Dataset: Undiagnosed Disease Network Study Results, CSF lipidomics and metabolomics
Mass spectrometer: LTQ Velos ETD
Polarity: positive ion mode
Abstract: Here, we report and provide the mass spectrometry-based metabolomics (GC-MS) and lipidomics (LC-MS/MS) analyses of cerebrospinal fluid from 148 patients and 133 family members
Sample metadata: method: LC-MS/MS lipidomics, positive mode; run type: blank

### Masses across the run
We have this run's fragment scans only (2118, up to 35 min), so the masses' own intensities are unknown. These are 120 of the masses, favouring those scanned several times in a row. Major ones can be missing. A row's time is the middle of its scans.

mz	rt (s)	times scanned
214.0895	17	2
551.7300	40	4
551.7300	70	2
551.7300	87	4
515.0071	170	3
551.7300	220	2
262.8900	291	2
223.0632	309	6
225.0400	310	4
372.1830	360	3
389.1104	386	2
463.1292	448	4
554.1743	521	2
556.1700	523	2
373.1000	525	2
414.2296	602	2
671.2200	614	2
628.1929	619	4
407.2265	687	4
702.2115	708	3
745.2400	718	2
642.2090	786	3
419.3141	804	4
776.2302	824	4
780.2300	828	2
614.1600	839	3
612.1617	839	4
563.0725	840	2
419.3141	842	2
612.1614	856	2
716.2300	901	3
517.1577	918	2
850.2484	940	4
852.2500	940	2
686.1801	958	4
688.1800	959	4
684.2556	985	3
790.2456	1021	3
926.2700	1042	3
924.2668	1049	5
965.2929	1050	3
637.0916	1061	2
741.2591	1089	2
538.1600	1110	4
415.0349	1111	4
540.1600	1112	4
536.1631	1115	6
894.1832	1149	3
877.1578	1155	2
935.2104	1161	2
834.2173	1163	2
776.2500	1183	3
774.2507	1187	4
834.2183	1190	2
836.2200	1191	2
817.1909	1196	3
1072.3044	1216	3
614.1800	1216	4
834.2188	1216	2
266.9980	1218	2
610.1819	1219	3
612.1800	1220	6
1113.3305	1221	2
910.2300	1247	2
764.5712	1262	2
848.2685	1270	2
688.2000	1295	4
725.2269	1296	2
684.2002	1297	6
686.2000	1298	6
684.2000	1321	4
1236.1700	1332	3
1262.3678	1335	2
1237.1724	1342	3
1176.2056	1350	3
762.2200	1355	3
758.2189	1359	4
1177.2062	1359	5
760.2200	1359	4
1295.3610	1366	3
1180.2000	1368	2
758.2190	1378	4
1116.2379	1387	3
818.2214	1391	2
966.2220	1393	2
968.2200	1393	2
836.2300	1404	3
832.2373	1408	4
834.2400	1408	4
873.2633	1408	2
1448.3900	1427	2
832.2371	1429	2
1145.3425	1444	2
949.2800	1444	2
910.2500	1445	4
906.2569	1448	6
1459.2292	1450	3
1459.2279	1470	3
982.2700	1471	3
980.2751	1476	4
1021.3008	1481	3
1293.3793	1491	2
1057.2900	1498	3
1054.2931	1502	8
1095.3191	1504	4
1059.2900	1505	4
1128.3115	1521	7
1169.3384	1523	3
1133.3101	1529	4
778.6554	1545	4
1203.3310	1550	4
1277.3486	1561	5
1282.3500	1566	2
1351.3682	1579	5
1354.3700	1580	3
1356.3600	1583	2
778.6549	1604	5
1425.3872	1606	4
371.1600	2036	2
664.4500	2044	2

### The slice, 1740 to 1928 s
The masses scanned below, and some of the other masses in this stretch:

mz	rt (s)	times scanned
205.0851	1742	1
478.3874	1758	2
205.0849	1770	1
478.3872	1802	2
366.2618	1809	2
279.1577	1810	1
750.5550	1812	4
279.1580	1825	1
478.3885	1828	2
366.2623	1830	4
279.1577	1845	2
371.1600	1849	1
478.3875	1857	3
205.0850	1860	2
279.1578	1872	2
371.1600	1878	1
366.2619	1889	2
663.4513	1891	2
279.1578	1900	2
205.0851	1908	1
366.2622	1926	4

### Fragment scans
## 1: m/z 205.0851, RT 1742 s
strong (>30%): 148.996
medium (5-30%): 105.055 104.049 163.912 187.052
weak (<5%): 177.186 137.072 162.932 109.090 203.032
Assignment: Tentative composition C12H13O3+. A better scan would help confirm this. Some main peaks are unassigned, so the spectrum may be mixed.

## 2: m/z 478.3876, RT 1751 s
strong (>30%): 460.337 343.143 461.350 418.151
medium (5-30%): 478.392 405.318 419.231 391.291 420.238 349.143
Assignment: Tentative composition C29H52NO4+. A better scan would help confirm this. Some main peaks are unassigned, so the spectrum may be mixed.

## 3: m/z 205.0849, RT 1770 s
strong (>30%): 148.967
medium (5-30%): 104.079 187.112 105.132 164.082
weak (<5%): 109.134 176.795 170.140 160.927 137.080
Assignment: Tentative composition C12H13O3+. A better scan would help confirm this. Some main peaks are unassigned, so the spectrum may be mixed.

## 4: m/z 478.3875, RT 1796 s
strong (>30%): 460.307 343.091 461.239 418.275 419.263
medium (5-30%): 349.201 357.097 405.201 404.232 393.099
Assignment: Tentative composition C29H52NO4+. A better scan would help confirm this. Some main peaks are unassigned, so the spectrum may be mixed.

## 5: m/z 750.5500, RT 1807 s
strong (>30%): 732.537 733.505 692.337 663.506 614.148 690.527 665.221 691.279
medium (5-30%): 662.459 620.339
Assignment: Neutral losses: H2O to 732.537, C2H4O2 to 690.527. Formula: undetermined. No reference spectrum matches.

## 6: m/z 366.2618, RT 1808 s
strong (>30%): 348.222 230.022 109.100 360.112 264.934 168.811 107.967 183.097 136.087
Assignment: Tentative composition C21H36NO4+. A better scan would help confirm this.

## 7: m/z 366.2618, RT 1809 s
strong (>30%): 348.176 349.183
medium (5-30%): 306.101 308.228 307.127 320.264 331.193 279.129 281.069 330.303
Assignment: Tentative composition C21H36NO4+. A better scan would help confirm this. Some main peaks are unassigned, so the spectrum may be mixed.

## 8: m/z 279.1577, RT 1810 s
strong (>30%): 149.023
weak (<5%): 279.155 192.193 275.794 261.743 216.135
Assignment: Tentative composition C16H23O4+. Confidence 0.63.
Peak assignments: 149.023: C8H5O3+
Ranked candidates for C16H22O4 [M+H]+: 34% Dibutyl phthalate, CCCCOC(=O)c1ccccc1C(=O)OCCCC; 66% not listed

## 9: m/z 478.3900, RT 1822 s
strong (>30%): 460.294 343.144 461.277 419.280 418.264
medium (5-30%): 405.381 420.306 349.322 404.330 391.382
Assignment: Tentative composition C29H52NO4+. A better scan would help confirm this. Some main peaks are unassigned, so the spectrum may be mixed.

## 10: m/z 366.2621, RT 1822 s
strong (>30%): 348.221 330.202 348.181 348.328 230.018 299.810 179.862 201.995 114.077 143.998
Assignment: Tentative composition C21H36NO4+. A better scan would help confirm this.

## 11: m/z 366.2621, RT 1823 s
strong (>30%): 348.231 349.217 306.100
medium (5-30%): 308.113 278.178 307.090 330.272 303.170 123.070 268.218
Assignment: Tentative composition C21H36NO4+. A better scan would help confirm this. Some main peaks are unassigned, so the spectrum may be mixed.

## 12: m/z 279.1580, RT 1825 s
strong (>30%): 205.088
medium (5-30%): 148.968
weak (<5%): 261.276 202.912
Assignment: Tentative composition C16H23O4+. Confidence 0.51.
Peak assignments: 205.088: C12H13O3+ (C4H10O lost)

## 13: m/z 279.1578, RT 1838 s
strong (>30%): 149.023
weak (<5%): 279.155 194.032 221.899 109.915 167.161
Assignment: C16H23O4+; most likely C16H22O4 as [M+H]+. No structure assigned. Confidence 0.83. Class: Benzene and substituted derivatives.
Peak assignments: 149.023: C8H5O3+

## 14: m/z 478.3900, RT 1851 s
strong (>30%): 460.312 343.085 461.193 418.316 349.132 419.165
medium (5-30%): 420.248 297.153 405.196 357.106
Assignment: Tentative composition C29H52NO4+. A better scan would help confirm this. Some main peaks are unassigned, so the spectrum may be mixed.

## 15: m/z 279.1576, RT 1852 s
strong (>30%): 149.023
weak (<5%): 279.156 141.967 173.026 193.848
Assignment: Tentative composition C16H23O4+. Confidence 0.62.
Peak assignments: 149.023: C8H5O3+

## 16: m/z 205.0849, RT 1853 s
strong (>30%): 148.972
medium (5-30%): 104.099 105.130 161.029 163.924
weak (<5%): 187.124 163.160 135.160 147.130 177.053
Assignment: Tentative composition C12H13O3+. A better scan would help confirm this. Some main peaks are unassigned, so the spectrum may be mixed.

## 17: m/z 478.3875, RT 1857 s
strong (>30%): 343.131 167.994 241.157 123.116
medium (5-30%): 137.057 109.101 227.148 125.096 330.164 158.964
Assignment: Tentative composition C29H52NO4+. A better scan would help confirm this.

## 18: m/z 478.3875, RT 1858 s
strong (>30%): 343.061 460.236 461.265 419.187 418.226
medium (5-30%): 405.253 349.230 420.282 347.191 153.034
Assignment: Tentative composition C29H52NO4+. A better scan would help confirm this. Some main peaks are unassigned, so the spectrum may be mixed.

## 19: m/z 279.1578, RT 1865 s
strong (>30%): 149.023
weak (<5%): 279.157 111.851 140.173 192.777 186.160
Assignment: Tentative composition C16H23O4+. Confidence 0.64. Class: Benzene and substituted derivatives.
Peak assignments: 279.157: precursor; 149.023: C8H5O3+

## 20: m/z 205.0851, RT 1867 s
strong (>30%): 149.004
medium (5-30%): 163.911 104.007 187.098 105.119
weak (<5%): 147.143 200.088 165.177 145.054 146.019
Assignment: Tentative composition C12H13O3+. A better scan would help confirm this. Some main peaks are unassigned, so the spectrum may be mixed.

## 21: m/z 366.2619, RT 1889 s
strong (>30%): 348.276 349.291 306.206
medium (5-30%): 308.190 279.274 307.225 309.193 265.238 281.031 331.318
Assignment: Tentative composition C21H36NO4+. A better scan would help confirm this. Some main peaks are unassigned, so the spectrum may be mixed.

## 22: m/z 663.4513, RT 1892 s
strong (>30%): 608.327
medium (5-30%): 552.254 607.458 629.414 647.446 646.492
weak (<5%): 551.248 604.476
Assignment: Ion formula C42H64O4P+; adduct and structure open. A better scan would help confirm this. Some main peaks are unassigned, so the spectrum may be mixed.

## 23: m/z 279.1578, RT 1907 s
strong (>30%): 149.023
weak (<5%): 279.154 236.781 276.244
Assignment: Tentative composition C16H23O4+. Confidence 0.67. Class: Benzene and substituted derivatives.
Peak assignments: 149.023: C8H5O3+

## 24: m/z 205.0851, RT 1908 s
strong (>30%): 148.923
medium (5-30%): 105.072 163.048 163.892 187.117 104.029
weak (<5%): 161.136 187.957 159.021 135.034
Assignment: Tentative composition C12H13O3+. A better scan would help confirm this. Some main peaks are unassigned, so the spectrum may be mixed.

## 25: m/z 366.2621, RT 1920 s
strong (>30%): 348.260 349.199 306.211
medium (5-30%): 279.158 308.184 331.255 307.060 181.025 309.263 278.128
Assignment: Tentative composition C21H36NO4+. A better scan would help confirm this. Some main peaks are unassigned, so the spectrum may be mixed.

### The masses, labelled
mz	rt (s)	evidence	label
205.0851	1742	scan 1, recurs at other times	tentatively C12H13O3+ (the spectrum may be mixed) (perhaps background, or a peak's tail)
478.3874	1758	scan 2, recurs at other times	tentatively C29H52NO4+ (the spectrum may be mixed) (perhaps background, or a peak's tail)
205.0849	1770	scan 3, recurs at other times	tentatively C12H13O3+ (the spectrum may be mixed) (perhaps background, or a peak's tail)
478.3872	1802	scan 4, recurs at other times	tentatively C29H52NO4+ (the spectrum may be mixed) (perhaps background, or a peak's tail)
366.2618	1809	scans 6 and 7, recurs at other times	tentatively C21H36NO4+ (perhaps background, or a peak's tail)
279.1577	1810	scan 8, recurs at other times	tentatively C16H23O4+ (perhaps background, or a peak's tail)
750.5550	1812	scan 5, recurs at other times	unassigned (perhaps background, or a peak's tail)
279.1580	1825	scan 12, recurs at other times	tentatively C16H23O4+ (perhaps background, or a peak's tail)
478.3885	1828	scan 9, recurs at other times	tentatively C29H52NO4+ (the spectrum may be mixed) (perhaps background, or a peak's tail)
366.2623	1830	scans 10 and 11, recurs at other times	tentatively C21H36NO4+ (perhaps background, or a peak's tail)
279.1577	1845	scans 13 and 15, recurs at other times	probably C16H22O4 [M+H]+ (perhaps background, or a peak's tail)
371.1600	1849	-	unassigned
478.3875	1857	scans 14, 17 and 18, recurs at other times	tentatively C29H52NO4+ (the spectrum may be mixed) (perhaps background, or a peak's tail)
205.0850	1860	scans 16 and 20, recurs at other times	tentatively C12H13O3+ (the spectrum may be mixed) (perhaps background, or a peak's tail)
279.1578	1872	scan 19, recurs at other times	tentatively C16H23O4+ (perhaps background, or a peak's tail)
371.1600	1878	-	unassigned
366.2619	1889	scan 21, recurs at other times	tentatively C21H36NO4+ (the spectrum may be mixed) (perhaps background, or a peak's tail)
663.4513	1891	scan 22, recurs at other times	probably C42H64O4P+ (the spectrum may be mixed) (perhaps background, or a peak's tail)
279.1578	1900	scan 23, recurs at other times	tentatively C16H23O4+ (perhaps background, or a peak's tail)
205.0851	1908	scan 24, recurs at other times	tentatively C12H13O3+ (the spectrum may be mixed) (perhaps background, or a peak's tail)
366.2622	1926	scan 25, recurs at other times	tentatively C21H36NO4+ (the spectrum may be mixed) (perhaps background, or a peak's tail)